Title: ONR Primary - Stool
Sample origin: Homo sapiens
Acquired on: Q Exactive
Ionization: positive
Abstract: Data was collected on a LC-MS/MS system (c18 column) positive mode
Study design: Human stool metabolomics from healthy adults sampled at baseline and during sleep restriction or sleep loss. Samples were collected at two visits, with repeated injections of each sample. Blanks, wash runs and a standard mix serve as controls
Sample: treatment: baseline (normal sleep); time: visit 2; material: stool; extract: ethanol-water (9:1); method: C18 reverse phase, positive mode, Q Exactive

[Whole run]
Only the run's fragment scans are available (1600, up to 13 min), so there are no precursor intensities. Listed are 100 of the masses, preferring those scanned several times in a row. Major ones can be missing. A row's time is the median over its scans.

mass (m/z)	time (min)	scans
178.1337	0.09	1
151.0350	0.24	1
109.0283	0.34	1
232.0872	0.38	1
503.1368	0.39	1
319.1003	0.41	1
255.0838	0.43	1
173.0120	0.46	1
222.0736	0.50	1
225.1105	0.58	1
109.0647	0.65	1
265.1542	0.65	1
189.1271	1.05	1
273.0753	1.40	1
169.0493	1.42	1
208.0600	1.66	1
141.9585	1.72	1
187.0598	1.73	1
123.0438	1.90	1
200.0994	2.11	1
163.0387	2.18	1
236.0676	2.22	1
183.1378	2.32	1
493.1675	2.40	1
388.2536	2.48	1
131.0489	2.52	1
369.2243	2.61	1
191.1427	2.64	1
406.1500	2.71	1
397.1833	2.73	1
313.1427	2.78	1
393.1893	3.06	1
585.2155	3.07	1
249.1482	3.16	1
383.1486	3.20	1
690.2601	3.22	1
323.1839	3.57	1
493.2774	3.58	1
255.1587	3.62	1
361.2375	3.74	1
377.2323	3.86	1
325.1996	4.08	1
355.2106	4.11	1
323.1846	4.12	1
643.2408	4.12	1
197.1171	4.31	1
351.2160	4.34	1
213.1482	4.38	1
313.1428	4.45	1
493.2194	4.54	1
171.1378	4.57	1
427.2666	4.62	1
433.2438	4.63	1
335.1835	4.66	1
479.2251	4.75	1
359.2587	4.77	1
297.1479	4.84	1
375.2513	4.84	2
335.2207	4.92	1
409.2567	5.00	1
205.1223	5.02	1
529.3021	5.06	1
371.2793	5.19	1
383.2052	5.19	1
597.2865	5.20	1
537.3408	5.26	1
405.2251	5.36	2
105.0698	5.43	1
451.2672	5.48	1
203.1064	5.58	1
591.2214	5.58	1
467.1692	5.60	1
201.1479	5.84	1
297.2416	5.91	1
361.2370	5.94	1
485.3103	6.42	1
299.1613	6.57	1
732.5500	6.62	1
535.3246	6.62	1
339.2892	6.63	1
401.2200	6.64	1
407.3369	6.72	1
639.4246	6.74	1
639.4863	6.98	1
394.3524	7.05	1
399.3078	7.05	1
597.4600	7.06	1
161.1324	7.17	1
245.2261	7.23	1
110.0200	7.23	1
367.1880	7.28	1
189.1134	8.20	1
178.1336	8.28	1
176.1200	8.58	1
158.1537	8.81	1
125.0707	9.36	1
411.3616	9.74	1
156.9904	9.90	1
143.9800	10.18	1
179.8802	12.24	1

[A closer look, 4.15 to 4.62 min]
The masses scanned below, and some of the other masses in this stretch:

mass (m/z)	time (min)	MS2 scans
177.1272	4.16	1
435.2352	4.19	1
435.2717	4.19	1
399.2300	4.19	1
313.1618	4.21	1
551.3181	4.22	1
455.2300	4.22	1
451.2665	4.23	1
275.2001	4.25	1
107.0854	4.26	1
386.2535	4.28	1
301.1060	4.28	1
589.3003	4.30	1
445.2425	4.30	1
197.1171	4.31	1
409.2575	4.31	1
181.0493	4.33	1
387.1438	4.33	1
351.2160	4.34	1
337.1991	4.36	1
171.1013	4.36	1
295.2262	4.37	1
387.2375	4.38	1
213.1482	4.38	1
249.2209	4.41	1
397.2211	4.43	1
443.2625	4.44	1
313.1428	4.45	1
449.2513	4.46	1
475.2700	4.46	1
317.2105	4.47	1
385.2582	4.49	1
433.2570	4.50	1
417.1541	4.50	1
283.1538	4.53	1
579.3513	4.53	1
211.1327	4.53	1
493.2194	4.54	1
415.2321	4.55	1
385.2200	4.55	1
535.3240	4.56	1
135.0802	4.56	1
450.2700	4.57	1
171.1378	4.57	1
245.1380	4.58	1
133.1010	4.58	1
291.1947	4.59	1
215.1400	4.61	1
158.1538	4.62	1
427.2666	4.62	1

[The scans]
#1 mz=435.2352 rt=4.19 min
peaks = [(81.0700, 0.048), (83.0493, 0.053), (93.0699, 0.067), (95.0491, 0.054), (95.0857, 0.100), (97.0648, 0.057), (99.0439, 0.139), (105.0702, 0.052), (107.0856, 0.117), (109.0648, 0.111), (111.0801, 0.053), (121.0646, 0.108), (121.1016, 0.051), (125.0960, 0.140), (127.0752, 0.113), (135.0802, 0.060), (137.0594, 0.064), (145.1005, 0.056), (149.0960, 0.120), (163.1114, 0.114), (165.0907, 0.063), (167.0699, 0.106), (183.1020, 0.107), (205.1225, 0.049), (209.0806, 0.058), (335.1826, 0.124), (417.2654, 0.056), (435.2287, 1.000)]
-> Tentative composition C22H36NaO7+. This ion alone may not settle the call.
Peaks:
  81.0700 = C6H9+
  83.0493 = C5H7O+
  93.0699 = C7H9+
  95.0491 = C6H7O+
  95.0857 = C7H11+
  97.0648 = C6H9O+
  99.0439 = C5H7O2+
  105.0702 = C8H9+
  107.0856 = C8H11+
  109.0648 = C7H9O+
  111.0801 = C7H11O+
  121.0646 = C8H9O+
  121.1016 = C9H13+
  125.0960 = C8H13O+
  127.0752 = C7H11O2+
  135.0802 = C9H11O+
  137.0594 = C8H9O2+
  145.1005 = C11H13+
  149.0960 = C10H13O+
  163.1114 = C11H15O+
  165.0907 = C10H13O2+
  167.0699 = C9H11O3+
  183.1020 = C10H15O3+
  205.1225 = C13H17O2+
  209.0806 = C11H13O4+
  335.1826 = C17H28NaO5+

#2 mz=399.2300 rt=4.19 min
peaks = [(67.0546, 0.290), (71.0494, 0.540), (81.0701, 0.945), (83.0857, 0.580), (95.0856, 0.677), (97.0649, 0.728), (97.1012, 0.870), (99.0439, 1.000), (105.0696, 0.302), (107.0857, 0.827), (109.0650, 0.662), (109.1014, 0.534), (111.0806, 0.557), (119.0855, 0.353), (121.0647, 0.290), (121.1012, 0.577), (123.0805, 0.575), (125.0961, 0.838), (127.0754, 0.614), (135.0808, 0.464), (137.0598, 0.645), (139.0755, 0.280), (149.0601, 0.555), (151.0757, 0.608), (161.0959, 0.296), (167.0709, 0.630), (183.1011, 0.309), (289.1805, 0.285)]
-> Low-mass fragments fit 151.0757 C9H11O2+, 139.0755 C8H11O2+, 137.0598 C8H9O2+, 135.0808 C9H11O+, 127.0754 C7H11O2+, 125.0961 C8H13O+, 123.0805 C8H11O+, 121.1012 C9H13+, 121.0647 C8H9O+, 119.0855 C9H11+, 111.0806 C7H11O+, 109.1014 C8H13+, 109.0650 C7H9O+, 107.0857 C8H11+, 105.0696 C8H9+, 99.0439 C5H7O2+, 97.1012 C7H13+, 97.0649 C6H9O+, 95.0856 C7H11+, 83.0857 C6H11+, 81.0701 C6H9+, 71.0494 C4H7O+, 67.0546 C5H7+. Tentative formulas, best first: C20H35N2O4S+ 0.11. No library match.

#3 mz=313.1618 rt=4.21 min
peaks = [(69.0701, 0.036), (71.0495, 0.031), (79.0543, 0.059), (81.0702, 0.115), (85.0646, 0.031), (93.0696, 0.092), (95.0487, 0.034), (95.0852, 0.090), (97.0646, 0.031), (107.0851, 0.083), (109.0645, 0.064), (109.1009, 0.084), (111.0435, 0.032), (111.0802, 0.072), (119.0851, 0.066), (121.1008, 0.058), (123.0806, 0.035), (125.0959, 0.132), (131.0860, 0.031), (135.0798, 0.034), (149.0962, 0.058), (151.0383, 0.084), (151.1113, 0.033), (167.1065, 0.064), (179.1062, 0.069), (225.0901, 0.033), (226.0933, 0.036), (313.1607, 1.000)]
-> Tentative composition C14H26NaO6+. The call may need more than this one scan.
Peaks:
  69.0701 = C5H9+
  71.0495 = C4H7O+
  79.0543 = C6H7+
  81.0702 = C6H9+
  85.0646 = C5H9O+
  93.0696 = C7H9+
  95.0487 = C6H7O+
  95.0852 = C7H11+
  97.0646 = C6H9O+
  107.0851 = C8H11+
  109.0645 = C7H9O+
  109.1009 = C8H13+
  111.0435 = C6H7O2+
  111.0802 = C7H11O+
  119.0851 = C9H11+
  121.1008 = C9H13+
  123.0806 = C8H11O+
  125.0959 = C8H13O+
  131.0860 = C10H11+
  135.0798 = C9H11O+
  149.0962 = C10H13O+
  151.0383 = C8H7O3+
  151.1113 = C10H15O+
  167.1065 = C10H15O2+
  179.1062 = C11H15O2+
  313.1607 = C14H26NaO6+ precursor

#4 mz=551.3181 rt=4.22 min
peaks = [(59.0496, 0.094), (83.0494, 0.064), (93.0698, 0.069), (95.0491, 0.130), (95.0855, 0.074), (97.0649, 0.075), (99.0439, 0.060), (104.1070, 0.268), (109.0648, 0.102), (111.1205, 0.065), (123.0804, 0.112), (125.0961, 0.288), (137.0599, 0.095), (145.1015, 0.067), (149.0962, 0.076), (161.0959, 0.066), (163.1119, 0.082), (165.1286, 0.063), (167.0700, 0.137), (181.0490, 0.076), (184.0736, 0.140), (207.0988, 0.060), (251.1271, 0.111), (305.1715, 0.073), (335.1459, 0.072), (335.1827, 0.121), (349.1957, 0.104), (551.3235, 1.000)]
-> Low-mass fragments fit 163.1119 C11H15O+, 149.0962 C10H13O+, 145.1015 C11H13+, 137.0599 C8H9O2+, 125.0961 C8H13O+, 123.0804 C8H11O+, 109.0648 C7H9O+, 104.1070 C5H14NO+, 99.0439 C5H7O2+, 97.0649 C6H9O+, 95.0855 C7H11+, 95.0491 C6H7O+, 93.0698 C7H9+, 83.0494 C5H7O+. Possible markers: 104.1070 (choline). No confident formula. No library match.

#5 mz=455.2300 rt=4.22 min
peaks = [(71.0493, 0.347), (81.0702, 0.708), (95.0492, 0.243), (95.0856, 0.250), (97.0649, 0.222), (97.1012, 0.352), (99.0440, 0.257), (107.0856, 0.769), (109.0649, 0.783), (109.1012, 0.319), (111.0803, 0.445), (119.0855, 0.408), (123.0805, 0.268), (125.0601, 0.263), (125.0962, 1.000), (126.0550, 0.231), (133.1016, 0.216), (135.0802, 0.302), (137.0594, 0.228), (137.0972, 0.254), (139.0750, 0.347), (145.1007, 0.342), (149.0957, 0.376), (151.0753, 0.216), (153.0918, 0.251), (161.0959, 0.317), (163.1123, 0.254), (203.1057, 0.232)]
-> Low-mass fragments fit 151.0753 C9H11O2+, 149.0957 C10H13O+, 145.1007 C11H13+, 135.0802 C9H11O+, 133.1016 C10H13+, 126.0550 C6H8NO2+, 125.0962 C8H13O+, 125.0601 C7H9O2+, 123.0805 C8H11O+, 119.0855 C9H11+, 111.0803 C7H11O+, 109.1012 C8H13+, 109.0649 C7H9O+, 107.0856 C8H11+, 99.0440 C5H7O2+, 97.1012 C7H13+, 97.0649 C6H9O+, 95.0856 C7H11+, 95.0492 C6H7O+, 81.0702 C6H9+, 71.0493 C4H7O+. No confident formula. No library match.

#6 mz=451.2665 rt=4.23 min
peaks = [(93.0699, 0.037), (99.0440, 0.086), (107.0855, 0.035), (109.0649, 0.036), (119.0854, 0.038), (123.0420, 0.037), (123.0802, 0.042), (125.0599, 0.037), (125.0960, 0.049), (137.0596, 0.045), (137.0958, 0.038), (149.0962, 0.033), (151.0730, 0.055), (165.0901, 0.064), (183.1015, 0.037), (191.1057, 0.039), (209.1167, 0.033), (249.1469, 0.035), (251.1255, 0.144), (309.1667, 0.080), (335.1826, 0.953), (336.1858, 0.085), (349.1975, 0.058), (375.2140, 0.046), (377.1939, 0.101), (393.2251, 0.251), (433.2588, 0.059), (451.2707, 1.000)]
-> Low-mass fragments fit 125.0960 C8H13O+, 99.0440 C5H7O2+. Tentative formulas, best first: C23H40NaO7+ 0.15. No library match.

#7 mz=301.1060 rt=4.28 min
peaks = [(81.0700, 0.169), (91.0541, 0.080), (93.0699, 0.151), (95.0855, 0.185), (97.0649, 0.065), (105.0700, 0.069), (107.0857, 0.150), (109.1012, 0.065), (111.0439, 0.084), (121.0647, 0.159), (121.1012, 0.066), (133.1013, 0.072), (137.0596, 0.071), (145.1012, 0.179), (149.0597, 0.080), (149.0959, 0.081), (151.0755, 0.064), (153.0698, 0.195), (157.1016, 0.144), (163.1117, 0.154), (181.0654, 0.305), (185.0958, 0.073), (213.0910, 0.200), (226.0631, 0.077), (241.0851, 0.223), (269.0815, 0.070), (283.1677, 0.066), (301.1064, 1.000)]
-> Ion formula C17H17O5+; adduct and structure open. This scan alone may not settle the call.
Peaks:
  81.0700 = C6H9+
  91.0541 = C7H7+
  93.0699 = C7H9+
  95.0855 = C7H11+
  97.0649 = C6H9O+
  105.0700 = C8H9+
  107.0857 = C8H11+
  111.0439 = C6H7O2+
  121.0647 = C8H9O+
  121.1012 = C9H13+
  133.1013 = C10H13+
  137.0596 = C8H9O2+
  145.1012 = C11H13+
  149.0597 = C9H9O2+
  149.0959 = C10H13O+
  151.0755 = C9H11O2+
  153.0698 = C12H9+
  157.1016 = C12H13+
  181.0654 = C13H9O+
  185.0958 = C13H13O+
  213.0910 = C14H13O2+ (C3H4O3 lost)
  226.0631 = C14H10O3+•
  241.0851 = C15H13O3+ (C2H4O2 lost)
  269.0815 = C16H13O4+ (CH4O lost)
  301.1064 = C17H17O5+ precursor

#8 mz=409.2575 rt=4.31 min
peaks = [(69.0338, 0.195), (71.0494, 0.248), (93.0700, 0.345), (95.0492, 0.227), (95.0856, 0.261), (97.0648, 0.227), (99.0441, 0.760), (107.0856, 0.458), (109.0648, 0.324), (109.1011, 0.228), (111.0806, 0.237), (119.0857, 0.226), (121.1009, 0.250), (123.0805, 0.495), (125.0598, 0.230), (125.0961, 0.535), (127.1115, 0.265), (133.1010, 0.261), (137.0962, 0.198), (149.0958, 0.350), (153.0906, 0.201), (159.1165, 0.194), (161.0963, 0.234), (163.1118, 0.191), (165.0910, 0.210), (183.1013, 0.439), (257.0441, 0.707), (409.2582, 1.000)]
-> Low-mass fragments fit 165.0910 C10H13O2+, 163.1118 C11H15O+, 159.1165 C12H15+, 149.0958 C10H13O+, 137.0962 C9H13O+, 133.1010 C10H13+, 127.1115 C8H15O+, 125.0961 C8H13O+, 125.0598 C7H9O2+, 123.0805 C8H11O+, 121.1009 C9H13+, 119.0857 C9H11+, 111.0806 C7H11O+, 109.1011 C8H13+, 109.0648 C7H9O+, 107.0856 C8H11+, 99.0441 C5H7O2+, 97.0648 C6H9O+, 95.0856 C7H11+, 95.0492 C6H7O+, 93.0700 C7H9+, 71.0494 C4H7O+, 69.0338 C4H5O+. No confident formula. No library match.

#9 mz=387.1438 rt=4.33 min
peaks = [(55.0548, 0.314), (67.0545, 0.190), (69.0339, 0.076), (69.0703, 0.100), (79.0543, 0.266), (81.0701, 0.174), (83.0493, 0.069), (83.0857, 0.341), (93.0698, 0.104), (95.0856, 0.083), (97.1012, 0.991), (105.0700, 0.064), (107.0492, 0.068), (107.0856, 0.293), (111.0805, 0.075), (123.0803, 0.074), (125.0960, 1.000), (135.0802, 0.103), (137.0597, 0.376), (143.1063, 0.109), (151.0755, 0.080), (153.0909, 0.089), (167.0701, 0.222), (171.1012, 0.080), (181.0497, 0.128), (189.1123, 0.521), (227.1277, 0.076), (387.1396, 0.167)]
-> Tentative formulas, best first: C21H23O7+ 0.61. Assuming C21H23O7+: assigned product ions: 189.1123 C9H17O4+, 181.0497 C9H9O4+, 171.1012 C9H15O3+, 167.0701 C9H11O3+, 153.0909 C9H13O2+, 151.0755 C9H11O2+, 143.1063 C8H15O2+, 137.0597 C8H9O2+, 135.0802 C9H11O+, 125.0960 C8H13O+, 123.0803 C8H11O+, 111.0805 C7H11O+, 107.0856 C8H11+, 107.0492 C7H7O+, 105.0700 C8H9+, 97.1012 C7H13+, 95.0856 C7H11+, 93.0698 C7H9+, 83.0857 C6H11+, 83.0493 C5H7O+, 81.0701 C6H9+, 79.0543 C6H7+, 69.0703 C5H9+, 69.0339 C4H5O+, 67.0545 C5H7+, 55.0548 C4H7+. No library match.

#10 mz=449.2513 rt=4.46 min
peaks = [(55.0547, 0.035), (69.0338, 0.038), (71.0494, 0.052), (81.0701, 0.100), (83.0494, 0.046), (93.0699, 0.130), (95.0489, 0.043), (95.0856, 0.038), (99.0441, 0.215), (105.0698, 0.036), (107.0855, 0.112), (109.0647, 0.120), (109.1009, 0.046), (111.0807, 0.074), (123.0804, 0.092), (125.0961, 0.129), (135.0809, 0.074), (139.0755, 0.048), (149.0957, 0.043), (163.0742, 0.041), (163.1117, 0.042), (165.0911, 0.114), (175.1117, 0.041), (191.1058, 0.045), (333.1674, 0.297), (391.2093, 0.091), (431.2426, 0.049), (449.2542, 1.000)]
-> Low-mass fragments fit 165.0911 C10H13O2+, 163.1117 C11H15O+, 149.0957 C10H13O+, 139.0755 C8H11O2+, 135.0809 C9H11O+, 125.0961 C8H13O+, 123.0804 C8H11O+, 111.0807 C7H11O+, 109.1009 C8H13+, 109.0647 C7H9O+, 107.0855 C8H11+, 105.0698 C8H9+, 99.0441 C5H7O2+, 95.0856 C7H11+, 95.0489 C6H7O+, 93.0699 C7H9+, 83.0494 C5H7O+, 81.0701 C6H9+, 71.0494 C4H7O+, 69.0338 C4H5O+. Tentative formulas, best first: C23H38NaO7+ 0.10. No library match.

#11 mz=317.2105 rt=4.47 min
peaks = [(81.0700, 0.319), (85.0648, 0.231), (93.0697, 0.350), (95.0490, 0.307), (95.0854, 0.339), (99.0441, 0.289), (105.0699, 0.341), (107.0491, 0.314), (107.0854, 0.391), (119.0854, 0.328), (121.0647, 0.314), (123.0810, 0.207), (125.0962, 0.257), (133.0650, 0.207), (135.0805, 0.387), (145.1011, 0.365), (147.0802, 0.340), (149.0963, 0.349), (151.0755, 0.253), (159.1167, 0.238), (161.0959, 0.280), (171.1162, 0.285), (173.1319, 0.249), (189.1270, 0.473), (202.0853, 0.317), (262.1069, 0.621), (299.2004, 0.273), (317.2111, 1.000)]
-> Ion formula C20H29O3+; adduct and structure open.
Peaks:
  81.0700 = C6H9+
  85.0648 = C5H9O+
  93.0697 = C7H9+
  95.0490 = C6H7O+
  95.0854 = C7H11+
  99.0441 = C5H7O2+
  105.0699 = C8H9+
  107.0491 = C7H7O+
  107.0854 = C8H11+
  119.0854 = C9H11+
  121.0647 = C8H9O+
  123.0810 = C8H11O+
  125.0962 = C8H13O+
  133.0650 = C9H9O+
  135.0805 = C9H11O+
  145.1011 = C11H13+
  147.0802 = C10H11O+
  149.0963 = C10H13O+
  151.0755 = C9H11O2+
  159.1167 = C12H15+
  161.0959 = C11H13O+
  171.1162 = C13H15+
  173.1319 = C13H17+
  189.1270 = C13H17O+
  299.2004 = C20H27O2+ (H2O lost)
  317.2111 = C20H29O3+ precursor

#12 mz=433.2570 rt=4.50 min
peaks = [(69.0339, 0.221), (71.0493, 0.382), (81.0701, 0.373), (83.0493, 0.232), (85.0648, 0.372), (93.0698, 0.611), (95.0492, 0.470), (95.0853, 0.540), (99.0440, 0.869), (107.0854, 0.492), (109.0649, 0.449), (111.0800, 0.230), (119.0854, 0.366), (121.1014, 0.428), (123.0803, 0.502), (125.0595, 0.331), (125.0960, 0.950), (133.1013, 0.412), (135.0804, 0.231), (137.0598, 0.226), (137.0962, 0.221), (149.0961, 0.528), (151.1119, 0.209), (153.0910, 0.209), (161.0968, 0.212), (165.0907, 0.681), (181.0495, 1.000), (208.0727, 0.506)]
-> Tentative formulas, best first: C25H37O6+ 0.86. Assuming C25H37O6+: peaks explained: 181.0495 C9H9O4+, 165.0907 C10H13O2+, 161.0968 C11H13O+, 153.0910 C9H13O2+, 151.1119 C10H15O+, 149.0961 C10H13O+, 137.0962 C9H13O+, 137.0598 C8H9O2+, 135.0804 C9H11O+, 133.1013 C10H13+, 125.0960 C8H13O+, 125.0595 C7H9O2+, 123.0803 C8H11O+, 121.1014 C9H13+, 119.0854 C9H11+, 111.0800 C7H11O+, 109.0649 C7H9O+, 107.0854 C8H11+, 99.0440 C5H7O2+, 95.0853 C7H11+, 95.0492 C6H7O+, 93.0698 C7H9+, 85.0648 C5H9O+, 83.0493 C5H7O+, 81.0701 C6H9+, 71.0493 C4H7O+, 69.0339 C4H5O+. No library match.

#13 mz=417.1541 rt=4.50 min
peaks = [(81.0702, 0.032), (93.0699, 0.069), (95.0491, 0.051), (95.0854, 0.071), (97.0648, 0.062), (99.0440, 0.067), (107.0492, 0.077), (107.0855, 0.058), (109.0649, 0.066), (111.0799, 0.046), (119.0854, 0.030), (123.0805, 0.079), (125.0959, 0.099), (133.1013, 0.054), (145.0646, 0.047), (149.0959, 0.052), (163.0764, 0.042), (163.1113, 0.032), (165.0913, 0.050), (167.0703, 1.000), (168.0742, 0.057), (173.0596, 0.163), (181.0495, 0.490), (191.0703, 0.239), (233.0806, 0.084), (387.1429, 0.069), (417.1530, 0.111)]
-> Tentative composition C22H25O8+.
Possible structures for C22H26O9 [M+H-H2O]+ (probability):
  Ciwujiatone, COc1cc(C(=O)C2COC(c3cc(OC)c(O)c(OC)c3)C2CO)cc(OC)c1O: 0.20
  other: 0.80
Peaks:
  93.0699 = C7H9+
  95.0491 = C6H7O+
  95.0854 = C7H11+
  97.0648 = C6H9O+
  99.0440 = C5H7O2+
  107.0492 = C7H7O+
  107.0855 = C8H11+
  109.0649 = C7H9O+
  111.0799 = C7H11O+
  123.0805 = C8H11O+
  125.0959 = C8H13O+
  133.1013 = C10H13+
  145.0646 = C10H9O+
  149.0959 = C10H13O+
  165.0913 = C10H13O2+
  167.0703 = C9H11O3+
  173.0596 = C11H9O2+
  181.0495 = C9H9O4+
  191.0703 = C11H11O3+
  233.0806 = C13H13O4+
  387.1429 = C21H23O7+ (CH2O lost)
  417.1530 = C22H25O8+ precursor

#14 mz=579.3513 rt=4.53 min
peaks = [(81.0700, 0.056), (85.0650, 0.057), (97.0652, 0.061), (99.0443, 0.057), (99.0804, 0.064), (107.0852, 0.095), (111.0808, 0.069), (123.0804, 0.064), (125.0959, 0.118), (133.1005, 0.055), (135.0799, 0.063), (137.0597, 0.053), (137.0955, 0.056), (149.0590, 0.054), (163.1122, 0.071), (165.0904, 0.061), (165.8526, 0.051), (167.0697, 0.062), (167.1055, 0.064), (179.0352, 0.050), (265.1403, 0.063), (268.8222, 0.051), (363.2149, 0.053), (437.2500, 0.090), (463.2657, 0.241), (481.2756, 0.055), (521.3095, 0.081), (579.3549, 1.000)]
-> Low-mass fragments fit 163.1122 C11H15O+, 137.0597 C8H9O2+, 135.0799 C9H11O+, 125.0959 C8H13O+, 123.0804 C8H11O+, 111.0808 C7H11O+, 107.0852 C8H11+, 99.0804 C6H11O+, 99.0443 C5H7O2+, 97.0652 C6H9O+, 85.0650 C5H9O+, 81.0700 C6H9+. No confident formula. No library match.

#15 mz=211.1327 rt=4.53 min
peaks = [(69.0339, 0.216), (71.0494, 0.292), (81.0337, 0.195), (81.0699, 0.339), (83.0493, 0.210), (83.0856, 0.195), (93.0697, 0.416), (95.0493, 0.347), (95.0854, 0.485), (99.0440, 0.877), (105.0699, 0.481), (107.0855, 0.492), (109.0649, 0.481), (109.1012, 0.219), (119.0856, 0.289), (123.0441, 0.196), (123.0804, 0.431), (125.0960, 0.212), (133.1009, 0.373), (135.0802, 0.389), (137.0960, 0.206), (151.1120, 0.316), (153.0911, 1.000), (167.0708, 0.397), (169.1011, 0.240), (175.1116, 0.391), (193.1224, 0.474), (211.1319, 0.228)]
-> Likely formula C12H18O3 ([M+H]+, ion C12H19O3+).
Peaks:
  69.0339 = C4H5O+
  71.0494 = C4H7O+
  81.0337 = C5H5O+
  81.0699 = C6H9+
  83.0493 = C5H7O+
  83.0856 = C6H11+
  93.0697 = C7H9+
  95.0493 = C6H7O+
  95.0854 = C7H11+
  99.0440 = C5H7O2+
  105.0699 = C8H9+
  107.0855 = C8H11+
  109.0649 = C7H9O+
  109.1012 = C8H13+
  119.0856 = C9H11+ (C3H8O3 lost)
  123.0441 = C7H7O2+ (C5H12O lost)
  123.0804 = C8H11O+ (C4H8O2 lost)
  125.0960 = C8H13O+ (C4H6O2 lost)
  133.1009 = C10H13+ (C2H6O3 lost)
  135.0802 = C9H11O+ (C3H8O2 lost)
  137.0960 = C9H13O+ (C3H6O2 lost)
  151.1120 = C10H15O+ (C2H4O2 lost)
  153.0911 = C9H13O2+ (C3H6O lost)
  167.0708 = C9H11O3+ (C3H8 lost)
  175.1116 = C12H15O+ (2 H2O lost)
  193.1224 = C12H17O2+ (H2O lost)
  211.1319 = C12H19O3+ precursor

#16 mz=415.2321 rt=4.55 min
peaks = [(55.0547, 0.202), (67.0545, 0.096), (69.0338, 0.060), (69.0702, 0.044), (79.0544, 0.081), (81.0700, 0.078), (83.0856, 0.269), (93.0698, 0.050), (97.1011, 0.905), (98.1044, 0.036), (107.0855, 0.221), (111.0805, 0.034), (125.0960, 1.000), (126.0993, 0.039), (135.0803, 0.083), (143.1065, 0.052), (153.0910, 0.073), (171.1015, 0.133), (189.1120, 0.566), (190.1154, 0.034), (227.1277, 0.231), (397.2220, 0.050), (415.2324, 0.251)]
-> Ion formula C21H35O8+; adduct and structure open. May be an in-source fragment.
Peaks:
  55.0547 = C4H7+
  67.0545 = C5H7+
  69.0338 = C4H5O+
  69.0702 = C5H9+
  79.0544 = C6H7+
  81.0700 = C6H9+
  83.0856 = C6H11+
  93.0698 = C7H9+
  97.1011 = C7H13+
  107.0855 = C8H11+
  125.0960 = C8H13O+
  135.0803 = C9H11O+
  143.1065 = C8H15O2+
  153.0910 = C9H13O2+
  171.1015 = C9H15O3+
  189.1120 = C9H17O4+
  227.1277 = C12H19O4+
  397.2220 = C21H33O7+ (H2O lost)
  415.2324 = C21H35O8+ precursor

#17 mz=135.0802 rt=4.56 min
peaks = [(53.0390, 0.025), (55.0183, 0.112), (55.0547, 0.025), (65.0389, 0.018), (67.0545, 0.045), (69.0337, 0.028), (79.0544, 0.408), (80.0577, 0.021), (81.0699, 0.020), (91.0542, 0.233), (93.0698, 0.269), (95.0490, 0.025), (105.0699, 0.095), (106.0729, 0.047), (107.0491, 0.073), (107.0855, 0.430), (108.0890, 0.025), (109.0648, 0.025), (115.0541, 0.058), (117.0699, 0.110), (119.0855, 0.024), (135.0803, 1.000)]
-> Ion formula C9H11O+; adduct and structure open.
Peaks:
  53.0390 = C4H5+ (C5H6O lost)
  55.0183 = C3H3O+ (C6H8 lost)
  55.0547 = C4H7+ (C5H4O lost)
  65.0389 = C5H5+ (C4H6O lost)
  67.0545 = C5H7+ (C4H4O lost)
  69.0337 = C4H5O+ (C5H6 lost)
  79.0544 = C6H7+ (C3H4O lost)
  81.0699 = C6H9+ (C3H2O lost)
  91.0542 = C7H7+ (C2H4O lost)
  93.0698 = C7H9+ (C2H2O lost)
  95.0490 = C6H7O+ (C3H4 lost)
  105.0699 = C8H9+ (CH2O lost)
  107.0491 = C7H7O+ (C2H4 lost)
  107.0855 = C8H11+ (CO lost)
  109.0648 = C7H9O+ (C2H2 lost)
  117.0699 = C9H9+ (H2O lost)
  135.0803 = C9H11O+ precursor

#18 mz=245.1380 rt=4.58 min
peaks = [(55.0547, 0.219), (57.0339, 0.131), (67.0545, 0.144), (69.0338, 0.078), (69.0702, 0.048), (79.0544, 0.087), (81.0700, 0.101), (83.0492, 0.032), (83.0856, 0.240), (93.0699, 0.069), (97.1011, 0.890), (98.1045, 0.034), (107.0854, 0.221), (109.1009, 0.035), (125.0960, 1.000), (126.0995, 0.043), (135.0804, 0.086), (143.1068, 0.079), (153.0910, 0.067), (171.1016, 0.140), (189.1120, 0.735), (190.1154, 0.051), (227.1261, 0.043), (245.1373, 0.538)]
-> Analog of Diethyl 2-methyl-3-oxosuccinate (CCOC(=O)C(=O)C(C)C(=O)OCC); mass difference +42.0470, +C3H6. Ion C12H21O5+, neutral C12H20O5. The link is tentative.
Peaks:
  55.0547 = C4H7+
  57.0339 = C3H5O+
  67.0545 = C5H7+
  69.0338 = C4H5O+
  69.0702 = C5H9+
  79.0544 = C6H7+
  81.0700 = C6H9+
  83.0856 = C6H11+
  93.0699 = C7H9+
  97.1011 = C7H13+
  107.0854 = C8H11+
  109.1009 = C8H13+
  125.0960 = C8H13O+
  135.0804 = C9H11O+
  153.0910 = C9H13O2+ (C3H8O3 lost)
  171.1016 = C9H15O3+ (C3H6O2 lost)
  189.1120 = C9H17O4+ (C3H4O lost)
  245.1373 = C12H21O5+ precursor

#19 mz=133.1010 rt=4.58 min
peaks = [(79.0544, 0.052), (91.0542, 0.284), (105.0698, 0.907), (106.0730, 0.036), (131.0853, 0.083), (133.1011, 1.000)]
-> Ion formula C10H13+; adduct and structure open.
Peaks:
  79.0544 = C6H7+ (C4H6 lost)
  91.0542 = C7H7+ (C3H6 lost)
  105.0698 = C8H9+ (C2H4 lost)
  133.1011 = C10H13+ precursor

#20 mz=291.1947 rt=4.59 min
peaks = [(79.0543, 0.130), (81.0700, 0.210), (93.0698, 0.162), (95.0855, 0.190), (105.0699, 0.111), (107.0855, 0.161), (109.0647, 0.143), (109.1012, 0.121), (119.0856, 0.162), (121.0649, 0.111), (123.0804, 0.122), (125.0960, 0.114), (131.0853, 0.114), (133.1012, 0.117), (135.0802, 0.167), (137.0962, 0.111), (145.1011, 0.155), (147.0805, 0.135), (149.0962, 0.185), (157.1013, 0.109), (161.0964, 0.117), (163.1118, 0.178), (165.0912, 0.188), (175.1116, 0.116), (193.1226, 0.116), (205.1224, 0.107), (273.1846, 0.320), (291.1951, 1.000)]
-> Ion formula C18H27O3+; adduct and structure open.
Peaks:
  79.0543 = C6H7+
  81.0700 = C6H9+
  93.0698 = C7H9+
  95.0855 = C7H11+
  105.0699 = C8H9+
  107.0855 = C8H11+
  109.0647 = C7H9O+
  109.1012 = C8H13+
  119.0856 = C9H11+
  121.0649 = C8H9O+
  123.0804 = C8H11O+
  125.0960 = C8H13O+
  131.0853 = C10H11+
  133.1012 = C10H13+
  135.0802 = C9H11O+
  137.0962 = C9H13O+
  145.1011 = C11H13+
  147.0805 = C10H11O+
  149.0962 = C10H13O+
  157.1013 = C12H13+
  161.0964 = C11H13O+
  163.1118 = C11H15O+
  165.0912 = C10H13O2+
  175.1116 = C12H15O+
  193.1226 = C12H17O2+ (C6H10O lost)
  205.1224 = C13H17O2+ (C5H10O lost)
  273.1846 = C18H25O2+ (H2O lost)
  291.1951 = C18H27O3+ precursor

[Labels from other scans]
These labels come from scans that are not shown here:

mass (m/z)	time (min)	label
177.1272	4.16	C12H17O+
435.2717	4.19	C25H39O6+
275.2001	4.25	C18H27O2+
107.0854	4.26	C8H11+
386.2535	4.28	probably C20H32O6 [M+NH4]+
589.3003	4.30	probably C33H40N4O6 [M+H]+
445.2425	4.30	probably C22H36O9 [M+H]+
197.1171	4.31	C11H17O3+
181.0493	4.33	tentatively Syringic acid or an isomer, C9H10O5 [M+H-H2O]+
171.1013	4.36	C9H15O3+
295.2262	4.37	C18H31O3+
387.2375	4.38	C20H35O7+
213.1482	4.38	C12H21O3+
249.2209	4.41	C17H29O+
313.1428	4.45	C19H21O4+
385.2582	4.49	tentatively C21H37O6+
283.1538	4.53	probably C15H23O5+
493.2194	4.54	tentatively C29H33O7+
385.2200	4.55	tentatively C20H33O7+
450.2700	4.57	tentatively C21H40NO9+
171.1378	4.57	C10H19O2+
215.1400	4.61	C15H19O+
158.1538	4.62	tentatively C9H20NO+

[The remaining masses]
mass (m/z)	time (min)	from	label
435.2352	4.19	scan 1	tentatively C22H36NaO7+
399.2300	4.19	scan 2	no label
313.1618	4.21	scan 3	tentatively C14H26NaO6+
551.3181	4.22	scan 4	no label
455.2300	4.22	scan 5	no label
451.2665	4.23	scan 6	no label
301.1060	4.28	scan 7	probably C17H17O5+
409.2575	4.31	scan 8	no label
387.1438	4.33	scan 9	no label
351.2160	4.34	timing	probably [M+H-H2O]+ of the molecule that gives 386.2535 (C20H32O6)
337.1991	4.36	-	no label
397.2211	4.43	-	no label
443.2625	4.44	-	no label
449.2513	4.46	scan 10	no label
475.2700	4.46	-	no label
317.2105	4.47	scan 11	C20H29O3+
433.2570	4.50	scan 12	no label
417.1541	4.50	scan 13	tentatively C22H25O8+
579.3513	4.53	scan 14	no label
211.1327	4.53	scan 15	probably C12H18O3 [M+H]+
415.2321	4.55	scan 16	C21H35O8+
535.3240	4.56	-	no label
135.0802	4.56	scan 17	C9H11O+
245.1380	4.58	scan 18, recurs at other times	C12H21O5+ (perhaps background, or a peak's tail)
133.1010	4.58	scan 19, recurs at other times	C10H13+ (perhaps background, or a peak's tail)
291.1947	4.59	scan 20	C18H27O3+
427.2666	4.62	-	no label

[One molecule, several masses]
- At 4.28 min, 2 masses probably come from one molecule, C20H32O6: 386.2535 [M+NH4]+ and 351.2160 [M+H-H2O]+.